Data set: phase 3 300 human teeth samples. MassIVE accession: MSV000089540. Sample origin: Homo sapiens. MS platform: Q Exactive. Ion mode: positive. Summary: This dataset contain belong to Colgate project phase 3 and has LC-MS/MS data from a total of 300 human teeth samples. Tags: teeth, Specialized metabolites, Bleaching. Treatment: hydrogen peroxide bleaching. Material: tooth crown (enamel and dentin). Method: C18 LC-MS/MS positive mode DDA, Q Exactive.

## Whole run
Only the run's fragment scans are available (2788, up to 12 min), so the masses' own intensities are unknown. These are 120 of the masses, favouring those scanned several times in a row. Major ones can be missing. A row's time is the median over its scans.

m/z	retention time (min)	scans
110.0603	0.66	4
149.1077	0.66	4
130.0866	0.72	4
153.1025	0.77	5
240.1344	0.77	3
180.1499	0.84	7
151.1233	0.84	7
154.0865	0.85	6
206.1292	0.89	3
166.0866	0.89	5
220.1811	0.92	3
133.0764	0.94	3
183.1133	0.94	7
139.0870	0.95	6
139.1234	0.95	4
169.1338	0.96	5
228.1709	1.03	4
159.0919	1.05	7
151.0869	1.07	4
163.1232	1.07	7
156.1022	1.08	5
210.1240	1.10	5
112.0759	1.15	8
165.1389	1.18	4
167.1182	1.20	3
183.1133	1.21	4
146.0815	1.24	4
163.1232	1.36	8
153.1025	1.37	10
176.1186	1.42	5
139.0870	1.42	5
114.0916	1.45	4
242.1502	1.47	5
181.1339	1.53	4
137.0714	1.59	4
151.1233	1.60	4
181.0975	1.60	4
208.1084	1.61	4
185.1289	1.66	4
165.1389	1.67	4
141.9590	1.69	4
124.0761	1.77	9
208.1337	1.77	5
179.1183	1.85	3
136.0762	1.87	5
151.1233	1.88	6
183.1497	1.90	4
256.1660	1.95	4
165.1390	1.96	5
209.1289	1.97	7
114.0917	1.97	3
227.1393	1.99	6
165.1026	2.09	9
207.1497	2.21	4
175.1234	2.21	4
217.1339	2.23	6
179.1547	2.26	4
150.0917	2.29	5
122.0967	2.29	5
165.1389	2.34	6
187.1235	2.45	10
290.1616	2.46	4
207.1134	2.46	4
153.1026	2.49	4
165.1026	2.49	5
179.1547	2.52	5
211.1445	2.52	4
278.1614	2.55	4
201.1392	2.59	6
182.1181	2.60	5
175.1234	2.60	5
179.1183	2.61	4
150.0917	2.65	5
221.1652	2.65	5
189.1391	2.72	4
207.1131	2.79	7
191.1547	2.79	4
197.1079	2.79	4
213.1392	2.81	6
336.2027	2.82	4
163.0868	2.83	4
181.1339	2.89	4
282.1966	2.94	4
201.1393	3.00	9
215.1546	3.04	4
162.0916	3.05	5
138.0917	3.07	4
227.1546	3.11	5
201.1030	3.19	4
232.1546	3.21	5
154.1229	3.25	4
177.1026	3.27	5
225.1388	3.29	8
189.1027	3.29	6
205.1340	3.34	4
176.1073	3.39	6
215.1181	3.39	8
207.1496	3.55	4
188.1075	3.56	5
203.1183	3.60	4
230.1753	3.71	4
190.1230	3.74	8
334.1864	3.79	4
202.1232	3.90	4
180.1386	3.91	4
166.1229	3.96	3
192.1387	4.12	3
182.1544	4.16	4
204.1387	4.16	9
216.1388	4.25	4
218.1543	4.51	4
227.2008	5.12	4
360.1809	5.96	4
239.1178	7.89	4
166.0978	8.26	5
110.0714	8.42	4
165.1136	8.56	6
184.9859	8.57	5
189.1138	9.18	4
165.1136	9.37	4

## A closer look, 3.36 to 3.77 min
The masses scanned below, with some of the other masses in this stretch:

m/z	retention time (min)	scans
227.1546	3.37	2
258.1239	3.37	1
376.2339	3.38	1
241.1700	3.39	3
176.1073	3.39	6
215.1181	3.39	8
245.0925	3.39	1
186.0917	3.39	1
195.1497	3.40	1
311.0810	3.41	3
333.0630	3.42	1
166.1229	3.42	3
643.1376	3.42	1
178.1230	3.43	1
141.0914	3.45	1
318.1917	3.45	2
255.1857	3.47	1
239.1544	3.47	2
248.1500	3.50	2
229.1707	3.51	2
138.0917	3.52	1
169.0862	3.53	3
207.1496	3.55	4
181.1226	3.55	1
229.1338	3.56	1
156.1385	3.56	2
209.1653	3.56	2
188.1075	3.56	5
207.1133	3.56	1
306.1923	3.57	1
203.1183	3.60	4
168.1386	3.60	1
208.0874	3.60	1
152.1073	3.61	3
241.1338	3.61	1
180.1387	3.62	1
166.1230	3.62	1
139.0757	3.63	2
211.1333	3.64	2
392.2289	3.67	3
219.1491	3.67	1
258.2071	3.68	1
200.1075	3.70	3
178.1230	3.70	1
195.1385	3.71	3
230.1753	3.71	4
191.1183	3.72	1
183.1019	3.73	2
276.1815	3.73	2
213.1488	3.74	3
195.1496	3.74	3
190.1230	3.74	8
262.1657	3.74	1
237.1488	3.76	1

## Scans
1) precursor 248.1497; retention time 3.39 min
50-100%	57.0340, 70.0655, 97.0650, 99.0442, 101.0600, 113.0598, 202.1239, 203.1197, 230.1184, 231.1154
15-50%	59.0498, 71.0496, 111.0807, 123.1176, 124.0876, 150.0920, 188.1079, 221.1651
Ion formula probably C11H22NO5+. This scan alone may not settle the call. Estimated probability 0.77.
Peak formulas, by exact mass: 57.0340 = C3H5O+; 59.0498 = C3H7O+; 70.0655 = C4H8N+; 71.0496 = C4H7O+; 97.0650 = C6H9O+; 99.0442 = C5H7O2+; 101.0600 = C5H9O2+; 111.0807 = C7H11O+; 113.0598 = C6H9O2+; 123.1176 = C9H15+; 150.0920 = C9H12NO+

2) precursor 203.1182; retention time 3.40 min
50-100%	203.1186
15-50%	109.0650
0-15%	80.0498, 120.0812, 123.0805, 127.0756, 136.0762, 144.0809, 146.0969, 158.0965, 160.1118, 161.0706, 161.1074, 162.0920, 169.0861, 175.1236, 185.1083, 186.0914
Ion formula probably C12H15N2O+. Estimated probability 0.79.
Peak formulas, by exact mass: 80.0498 = C5H6N+; 109.0650 = C7H9O+; 120.0812 = C8H10N+; 123.0805 = C8H11O+; 136.0762 = C8H10NO+; 144.0809 = C10H10N+; 146.0969 = C10H12N+; 158.0965 = C11H12N+; 160.1118 = C11H14N+; 161.0706 = C9H9N2O+; 161.1074 = C10H13N2+; 162.0920 = C10H12NO+; 175.1236 = C11H15N2+; 185.1083 = C12H13N2+; 186.0914 = C12H12NO+; 203.1186 = C12H15N2O+ precursor

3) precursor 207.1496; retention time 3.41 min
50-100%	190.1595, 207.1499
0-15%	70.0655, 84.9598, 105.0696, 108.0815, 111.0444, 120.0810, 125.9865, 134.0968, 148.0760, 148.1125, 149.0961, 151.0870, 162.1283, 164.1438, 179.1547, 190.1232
Likely formula C12H18N2O ([M+H]+, ion C12H19N2O+).

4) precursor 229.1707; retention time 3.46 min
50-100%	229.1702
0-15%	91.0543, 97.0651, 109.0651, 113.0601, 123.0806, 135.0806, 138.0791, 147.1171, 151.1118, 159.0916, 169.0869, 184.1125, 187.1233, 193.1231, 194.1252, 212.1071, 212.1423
Losses from the precursor: C3H6 to 187.1233, C2H7N to 184.1125. Low-mass fragments fit 159.0916 C10H11N2+, 147.1171 C11H15+, 91.0543 C7H7+.

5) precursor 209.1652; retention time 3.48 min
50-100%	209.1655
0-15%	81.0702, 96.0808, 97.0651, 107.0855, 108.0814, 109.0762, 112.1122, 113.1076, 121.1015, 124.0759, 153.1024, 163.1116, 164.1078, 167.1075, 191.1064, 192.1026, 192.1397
Ion formula probably C12H21N2O+. Estimated probability 0.59.
Possible structures for C12H20N2O [M+H]+ (probability): Ammodendrine, CC(=O)N1C=C(C2CCCCN2)CCC1 13%; none of these 87%
Peak formulas, by exact mass: 81.0702 = C6H9+; 96.0808 = C6H10N+; 97.0651 = C6H9O+; 107.0855 = C8H11+; 108.0814 = C7H10N+; 109.0762 = C6H9N2+; 112.1122 = C7H14N+; 113.1076 = C6H13N2+; 121.1015 = C9H13+; 124.0759 = C7H10NO+; 153.1024 = C8H13N2O+; 163.1116 = C11H15O+; 164.1078 = C10H14NO+; 192.1397 = C12H18NO+; 209.1655 = C12H21N2O+ precursor

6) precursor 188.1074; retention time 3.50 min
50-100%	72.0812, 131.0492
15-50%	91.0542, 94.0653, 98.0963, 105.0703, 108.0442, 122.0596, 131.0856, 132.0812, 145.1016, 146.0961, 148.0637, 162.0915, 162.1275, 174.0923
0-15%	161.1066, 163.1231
Ion formula probably C12H14NO+. Estimated probability 0.85.
Peak formulas, by exact mass: 72.0812 = C4H10N+; 91.0542 = C7H7+; 94.0653 = C6H8N+; 105.0703 = C8H9+; 108.0442 = C6H6NO+; 122.0596 = C7H8NO+; 131.0492 = C9H7O+; 131.0856 = C10H11+; 132.0812 = C9H10N+; 145.1016 = C11H13+; 146.0961 = C10H12N+; 162.0915 = C10H12NO+; 174.0923 = C11H12NO+

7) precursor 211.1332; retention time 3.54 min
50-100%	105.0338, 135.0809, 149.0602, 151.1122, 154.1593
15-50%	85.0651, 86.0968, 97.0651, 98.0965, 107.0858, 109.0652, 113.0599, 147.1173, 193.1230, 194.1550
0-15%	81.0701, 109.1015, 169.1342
Losses from the precursor: H2O to 193.1230, C2H4O2 to 151.1122, CH2O2 + H2O to 147.1173. Low-mass fragments fit 169.1342 C9H17N2O+, 151.1122 C10H15O+, 147.1173 C11H15+, 135.0809 C9H11O+, 113.0599 C6H9O2+, 109.1015 C8H13+, 109.0652 C7H9O+, 107.0858 C8H11+, 97.0651 C6H9O+, 86.0968 C5H12N+, 85.0651 C5H9O+, 81.0701 C6H9+.

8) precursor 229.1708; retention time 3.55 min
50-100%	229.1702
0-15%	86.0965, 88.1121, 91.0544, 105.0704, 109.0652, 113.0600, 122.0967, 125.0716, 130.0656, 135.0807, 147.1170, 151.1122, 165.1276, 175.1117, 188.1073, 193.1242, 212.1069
Low-mass fragments fit 147.1170 C11H15+, 130.0656 C9H8N+, 122.0967 C8H12N+, 105.0704 C8H9+, 91.0544 C7H7+.

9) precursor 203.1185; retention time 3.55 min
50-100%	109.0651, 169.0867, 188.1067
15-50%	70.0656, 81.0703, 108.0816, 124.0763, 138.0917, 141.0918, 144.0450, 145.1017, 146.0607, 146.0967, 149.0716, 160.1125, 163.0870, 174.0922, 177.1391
Ion formula probably C12H15N2O+. This scan alone may not settle the call. Estimated probability 0.87.
Peak formulas, by exact mass: 70.0656 = C4H8N+; 81.0703 = C6H9+; 108.0816 = C7H10N+; 109.0651 = C7H9O+; 124.0763 = C7H10NO+; 138.0917 = C8H12NO+; 144.0450 = C9H6NO+; 145.1017 = C11H13+; 146.0607 = C9H8NO+; 146.0967 = C10H12N+; 149.0716 = C8H9N2O+; 160.1125 = C11H14N+; 163.0870 = C9H11N2O+; 174.0922 = C11H12NO+

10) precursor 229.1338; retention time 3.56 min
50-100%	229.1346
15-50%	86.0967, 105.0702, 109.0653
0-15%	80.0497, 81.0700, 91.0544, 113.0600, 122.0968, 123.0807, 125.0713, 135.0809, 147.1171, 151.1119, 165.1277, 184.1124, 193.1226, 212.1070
Likely formula C14H16N2O ([M+H]+, ion C14H17N2O+). Estimated probability 0.77.
Peak formulas, by exact mass: 80.0497 = C5H6N+; 81.0700 = C6H9+; 86.0967 = C5H12N+; 91.0544 = C7H7+; 105.0702 = C8H9+; 109.0653 = C7H9O+; 122.0968 = C8H12N+; 123.0807 = C8H11O+; 125.0713 = C6H9N2O+; 135.0809 = C9H11O+; 147.1171 = C11H15+; 151.1119 = C10H15O+; 184.1124 = C13H14N+; 212.1070 = C14H14NO+; 229.1346 = C14H17N2O+ precursor

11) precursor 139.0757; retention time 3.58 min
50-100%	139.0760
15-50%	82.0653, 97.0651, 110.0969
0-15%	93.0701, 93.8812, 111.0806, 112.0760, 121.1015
Likely formula C8H10O2 ([M+H]+, ion C8H11O2+).

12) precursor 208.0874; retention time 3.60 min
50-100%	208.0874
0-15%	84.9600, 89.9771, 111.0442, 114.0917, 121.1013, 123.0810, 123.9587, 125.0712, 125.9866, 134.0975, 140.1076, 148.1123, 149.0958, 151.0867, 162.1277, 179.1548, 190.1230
Low-mass fragments fit 148.1123 C10H14N+, 121.1013 C9H13+.

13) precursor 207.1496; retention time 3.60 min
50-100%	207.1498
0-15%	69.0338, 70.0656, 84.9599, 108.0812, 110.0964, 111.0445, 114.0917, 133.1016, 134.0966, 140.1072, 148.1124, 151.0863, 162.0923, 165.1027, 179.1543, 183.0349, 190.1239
Composition C12H19N2O+; not identified further. Estimated probability 0.97.
Peak formulas, by exact mass: 69.0338 = C4H5O+; 70.0656 = C4H8N+; 108.0812 = C7H10N+; 110.0964 = C7H12N+; 114.0917 = C6H12NO+; 133.1016 = C10H13+; 134.0966 = C9H12N+; 140.1072 = C8H14NO+; 148.1124 = C10H14N+; 151.0863 = C8H11N2O+; 162.0923 = C10H12NO+; 165.1027 = C9H13N2O+; 179.1543 = C11H19N2+; 190.1239 = C12H16NO+; 207.1498 = C12H19N2O+ precursor

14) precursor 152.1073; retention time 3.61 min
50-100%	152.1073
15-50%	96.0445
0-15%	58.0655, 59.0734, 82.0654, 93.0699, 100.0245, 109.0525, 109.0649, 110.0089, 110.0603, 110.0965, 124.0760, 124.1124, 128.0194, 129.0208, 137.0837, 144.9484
Composition C9H14NO+; not identified further. Estimated probability 0.99.
Peak formulas, by exact mass: 58.0655 = C3H8N+; 82.0654 = C5H8N+; 96.0445 = C5H6NO+; 110.0603 = C6H8NO+; 110.0965 = C7H12N+; 124.0760 = C7H10NO+; 124.1124 = C8H14N+; 137.0837 = C8H11NO+•; 152.1073 = C9H14NO+ precursor

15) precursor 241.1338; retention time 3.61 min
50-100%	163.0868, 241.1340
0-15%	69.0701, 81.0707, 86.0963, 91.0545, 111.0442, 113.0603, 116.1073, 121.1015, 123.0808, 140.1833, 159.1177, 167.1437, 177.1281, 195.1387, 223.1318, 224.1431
Likely formula C15H16N2O ([M+H]+, ion C15H17N2O+). Estimated probability 0.87.
Peak formulas, by exact mass: 69.0701 = C5H9+; 81.0707 = C6H9+; 86.0963 = C5H12N+; 91.0545 = C7H7+; 121.1015 = C9H13+; 123.0808 = C8H11O+; 159.1177 = C12H15+; 163.0868 = C9H11N2O+; 241.1340 = C15H17N2O+ precursor

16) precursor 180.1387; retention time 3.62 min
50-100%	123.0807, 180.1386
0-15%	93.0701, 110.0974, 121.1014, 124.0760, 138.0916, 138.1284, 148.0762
Composition C11H18NO+; not identified further. Estimated probability 1.00.
Peak formulas, by exact mass: 121.1014 = C9H13+; 123.0807 = C8H11O+; 124.0760 = C7H10NO+; 138.0916 = C8H12NO+; 138.1284 = C9H16N+; 180.1386 = C11H18NO+ precursor

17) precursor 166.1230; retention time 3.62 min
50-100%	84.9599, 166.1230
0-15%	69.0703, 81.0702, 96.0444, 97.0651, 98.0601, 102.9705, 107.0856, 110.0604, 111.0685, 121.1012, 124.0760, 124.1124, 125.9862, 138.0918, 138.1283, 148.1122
Ion formula probably C10H16NO+.

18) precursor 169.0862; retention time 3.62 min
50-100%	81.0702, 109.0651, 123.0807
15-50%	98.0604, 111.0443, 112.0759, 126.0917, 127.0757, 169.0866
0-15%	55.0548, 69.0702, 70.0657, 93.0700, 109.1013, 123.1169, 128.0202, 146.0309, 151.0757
Likely formula C9H12O3 ([M+H]+, ion C9H13O3+). Estimated probability 0.91.
Possible structures for C9H12O3 [M+H]+ (probability): 3-methyl-2-(3-oxobutyl)-2H-furan-5-one, CC(=O)CCC1OC(=O)C=C1C 40%; 3,5-dimethyl-5-(2-oxopropyl)furan-2-one, CC(=O)CC1(C)C=C(C)C(=O)O1 10%; CC(=O)CCC1=C(C)COC1=O (in silico) 5%; none of these 45%
Peak formulas, by exact mass: 55.0548 = C4H7+; 69.0702 = C5H9+; 81.0702 = C6H9+; 93.0700 = C7H9+; 109.0651 = C7H9O+; 111.0443 = C6H7O2+; 123.0807 = C8H11O+; 127.0757 = C7H11O2+; 151.0757 = C9H11O2+; 169.0866 = C9H13O3+ precursor

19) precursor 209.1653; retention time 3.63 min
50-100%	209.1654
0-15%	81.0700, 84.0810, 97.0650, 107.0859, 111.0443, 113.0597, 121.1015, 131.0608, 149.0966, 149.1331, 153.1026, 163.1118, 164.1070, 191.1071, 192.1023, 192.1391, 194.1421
Likely formula C12H20N2O ([M+H]+, ion C12H21N2O+). Estimated probability 0.82.
Peak formulas, by exact mass: 81.0700 = C6H9+; 84.0810 = C5H10N+; 97.0650 = C6H9O+; 107.0859 = C8H11+; 121.1015 = C9H13+; 149.0966 = C10H13O+; 149.1331 = C11H17+; 153.1026 = C8H13N2O+; 163.1118 = C11H15O+; 164.1070 = C10H14NO+; 192.1391 = C12H18NO+; 194.1421 = C11H18N2O+•; 209.1654 = C12H21N2O+ precursor

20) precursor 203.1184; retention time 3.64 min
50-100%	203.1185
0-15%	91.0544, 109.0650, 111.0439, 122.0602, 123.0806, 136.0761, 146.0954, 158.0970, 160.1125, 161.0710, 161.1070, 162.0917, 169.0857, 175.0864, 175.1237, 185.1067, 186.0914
Composition C12H15N2O+; not identified further. Estimated probability 0.93.
Peak formulas, by exact mass: 91.0544 = C7H7+; 109.0650 = C7H9O+; 122.0602 = C7H8NO+; 123.0806 = C8H11O+; 136.0761 = C8H10NO+; 158.0970 = C11H12N+; 160.1125 = C11H14N+; 161.0710 = C9H9N2O+; 161.1070 = C10H13N2+; 162.0917 = C10H12NO+; 175.0864 = C10H11N2O+; 175.1237 = C11H15N2+; 186.0914 = C12H12NO+; 203.1185 = C12H15N2O+ precursor

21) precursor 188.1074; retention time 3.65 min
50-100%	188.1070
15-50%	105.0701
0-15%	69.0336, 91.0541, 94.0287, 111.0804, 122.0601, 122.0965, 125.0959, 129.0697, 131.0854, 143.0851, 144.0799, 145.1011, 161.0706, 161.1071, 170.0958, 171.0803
Composition C12H14NO+; not identified further. Estimated probability 0.98.
Possible structures for C12H13NO [M+H]+ (probability): CC#CC(=O)NCCc1ccccc1 (in silico) 12%; none of these 88%
Peak formulas, by exact mass: 69.0336 = C4H5O+; 91.0541 = C7H7+; 94.0287 = C5H4NO+; 105.0701 = C8H9+; 111.0804 = C7H11O+; 122.0601 = C7H8NO+; 122.0965 = C8H12N+; 129.0697 = C10H9+; 131.0854 = C10H11+; 143.0851 = C11H11+; 145.1011 = C11H13+; 171.0803 = C12H11O+; 188.1070 = C12H14NO+ precursor

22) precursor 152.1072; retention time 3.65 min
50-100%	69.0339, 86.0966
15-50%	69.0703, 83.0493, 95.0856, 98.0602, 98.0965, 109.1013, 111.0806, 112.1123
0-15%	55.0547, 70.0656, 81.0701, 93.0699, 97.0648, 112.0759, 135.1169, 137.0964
Ion formula probably C9H14NO+. Estimated probability 0.83.
Peak formulas, by exact mass: 55.0547 = C4H7+; 69.0339 = C4H5O+; 69.0703 = C5H9+; 70.0656 = C4H8N+; 81.0701 = C6H9+; 83.0493 = C5H7O+; 86.0966 = C5H12N+; 93.0699 = C7H9+; 95.0856 = C7H11+; 97.0648 = C6H9O+; 98.0602 = C5H8NO+; 98.0965 = C6H12N+; 109.1013 = C8H13+; 111.0806 = C7H11O+; 112.0759 = C6H10NO+

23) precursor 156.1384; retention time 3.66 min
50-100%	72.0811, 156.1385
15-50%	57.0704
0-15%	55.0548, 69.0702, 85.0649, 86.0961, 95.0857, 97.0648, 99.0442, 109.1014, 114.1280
Likely formula C9H17NO ([M+H]+, ion C9H18NO+). Estimated probability 0.85.
Peak formulas, by exact mass: 55.0548 = C4H7+; 57.0704 = C4H9+; 69.0702 = C5H9+; 72.0811 = C4H10N+; 85.0649 = C5H9O+; 95.0857 = C7H11+; 97.0648 = C6H9O+; 156.1385 = C9H18NO+ precursor

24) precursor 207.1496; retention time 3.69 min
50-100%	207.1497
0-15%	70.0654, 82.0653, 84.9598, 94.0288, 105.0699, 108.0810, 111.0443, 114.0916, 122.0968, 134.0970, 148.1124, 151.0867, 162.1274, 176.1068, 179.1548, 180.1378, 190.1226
Ion formula probably C12H19N2O+. Estimated probability 0.72.
Peak formulas, by exact mass: 70.0654 = C4H8N+; 82.0653 = C5H8N+; 94.0288 = C5H4NO+; 105.0699 = C8H9+; 108.0810 = C7H10N+; 114.0916 = C6H12NO+; 122.0968 = C8H12N+; 134.0970 = C9H12N+; 148.1124 = C10H14N+; 151.0867 = C8H11N2O+; 162.1274 = C11H16N+; 176.1068 = C11H14NO+; 179.1548 = C11H19N2+; 180.1378 = C11H18NO+; 190.1226 = C12H16NO+; 207.1497 = C12H19N2O+ precursor

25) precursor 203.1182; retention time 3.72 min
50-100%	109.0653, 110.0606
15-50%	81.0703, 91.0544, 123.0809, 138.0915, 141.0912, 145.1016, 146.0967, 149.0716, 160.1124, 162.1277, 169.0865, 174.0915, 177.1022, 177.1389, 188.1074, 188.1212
Likely formula C12H14N2O ([M+H]+, ion C12H15N2O+). This scan alone may not settle the call. Estimated probability 0.78.
Peak formulas, by exact mass: 81.0703 = C6H9+; 91.0544 = C7H7+; 109.0653 = C7H9O+; 110.0606 = C6H8NO+; 123.0809 = C8H11O+; 138.0915 = C8H12NO+; 145.1016 = C11H13+; 146.0967 = C10H12N+; 149.0716 = C8H9N2O+; 160.1124 = C11H14N+; 174.0915 = C11H12NO+; 177.1022 = C10H13N2O+

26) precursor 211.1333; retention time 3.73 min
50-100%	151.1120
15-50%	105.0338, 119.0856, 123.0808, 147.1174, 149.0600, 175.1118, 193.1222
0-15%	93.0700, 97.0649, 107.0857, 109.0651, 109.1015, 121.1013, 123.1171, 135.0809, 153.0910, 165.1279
Composition C12H19O3+; not identified further. Estimated probability 1.00.
Peak formulas, by exact mass: 93.0700 = C7H9+; 97.0649 = C6H9O+; 105.0338 = C7H5O+; 107.0857 = C8H11+; 109.0651 = C7H9O+; 109.1015 = C8H13+; 119.0856 = C9H11+; 121.1013 = C9H13+; 123.0808 = C8H11O+; 123.1171 = C9H15+; 135.0809 = C9H11O+; 147.1174 = C11H15+; 149.0600 = C9H9O2+; 151.1120 = C10H15O+; 153.0910 = C9H13O2+; 165.1279 = C11H17O+; 175.1118 = C12H15O+; 193.1222 = C12H17O2+

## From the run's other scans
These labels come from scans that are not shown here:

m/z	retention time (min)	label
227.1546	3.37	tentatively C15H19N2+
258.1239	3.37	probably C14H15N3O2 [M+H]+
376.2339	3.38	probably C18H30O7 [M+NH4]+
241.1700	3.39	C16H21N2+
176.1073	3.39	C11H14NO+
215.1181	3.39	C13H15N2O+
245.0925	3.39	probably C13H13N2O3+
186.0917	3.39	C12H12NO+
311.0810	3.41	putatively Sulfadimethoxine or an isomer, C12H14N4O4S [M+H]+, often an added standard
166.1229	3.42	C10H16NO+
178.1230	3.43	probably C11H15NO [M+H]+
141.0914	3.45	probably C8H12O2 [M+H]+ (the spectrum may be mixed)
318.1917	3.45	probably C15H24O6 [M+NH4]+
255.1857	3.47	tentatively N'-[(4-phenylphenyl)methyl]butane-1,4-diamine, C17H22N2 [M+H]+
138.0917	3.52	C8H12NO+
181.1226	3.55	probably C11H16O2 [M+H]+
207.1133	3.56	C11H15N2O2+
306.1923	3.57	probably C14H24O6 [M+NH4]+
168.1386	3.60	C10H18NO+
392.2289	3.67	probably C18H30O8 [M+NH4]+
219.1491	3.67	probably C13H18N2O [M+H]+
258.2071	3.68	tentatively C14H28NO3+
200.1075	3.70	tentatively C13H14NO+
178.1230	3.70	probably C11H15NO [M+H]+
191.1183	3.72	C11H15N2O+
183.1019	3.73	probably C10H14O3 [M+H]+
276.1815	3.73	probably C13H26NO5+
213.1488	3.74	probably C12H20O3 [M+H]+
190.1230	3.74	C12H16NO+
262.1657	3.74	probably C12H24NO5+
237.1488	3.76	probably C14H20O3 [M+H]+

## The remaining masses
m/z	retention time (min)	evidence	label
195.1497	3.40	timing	probably [M+NH4]+ of the molecule that gives 178.1230 (C11H15NO)
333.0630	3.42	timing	probably [M+Na]+ of the molecule that gives 311.0810 (putatively Sulfadimethoxine or an isomer), often an added standard
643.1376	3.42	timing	probably [2M+Na]+ of the molecule that gives 311.0810 (putatively Sulfadimethoxine or an isomer), often an added standard
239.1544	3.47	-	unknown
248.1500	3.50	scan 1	tentatively C11H22NO5+
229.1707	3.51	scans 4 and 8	unknown
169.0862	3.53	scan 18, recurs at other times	probably C9H12O3 [M+H]+ (perhaps background, or a peak's tail)
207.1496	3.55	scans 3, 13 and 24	probably C12H18N2O [M+H]+
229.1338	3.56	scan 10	probably C14H16N2O [M+H]+
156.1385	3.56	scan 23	probably C9H17NO [M+H]+
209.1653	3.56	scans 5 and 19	probably C12H20N2O [M+H]+
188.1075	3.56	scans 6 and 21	tentatively C12H14NO+
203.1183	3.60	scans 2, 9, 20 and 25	probably C12H14N2O [M+H]+
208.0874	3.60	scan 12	unknown
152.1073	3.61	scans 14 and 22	C9H14NO+
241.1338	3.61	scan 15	probably C15H16N2O [M+H]+
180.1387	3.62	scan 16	C11H18NO+
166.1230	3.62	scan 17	tentatively C10H16NO+
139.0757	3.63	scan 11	probably C8H10O2 [M+H]+
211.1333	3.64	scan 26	C12H19O3+
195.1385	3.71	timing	probably [M+H-H2O]+ of the molecule that gives 213.1488 (C12H20O3)
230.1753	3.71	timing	probably [M+NH4]+ of the molecule that gives 213.1488 (C12H20O3)
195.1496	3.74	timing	probably [M+NH4]+ of the molecule that gives 178.1230 (C11H15NO)

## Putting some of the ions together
- At 3.41 min, 3 masses probably come from one molecule, putatively Sulfadimethoxine or an isomer (C12H14N4O4S), often an added standard: 311.0810 [M+H]+, 333.0630 [M+Na]+ and 643.1376 [2M+Na]+.
- At 3.43 min, 2 masses probably come from one molecule, C11H15NO: 178.1230 [M+H]+ and 195.1497 [M+NH4]+.
- At 3.70 min, 2 masses probably come from one molecule, C11H15NO: 178.1230 [M+H]+ and 195.1496 [M+NH4]+.
- At 3.74 min, 3 masses probably come from one molecule, C12H20O3: 213.1488 [M+H]+, 230.1753 [M+NH4]+ and 195.1385 [M+H-H2O]+.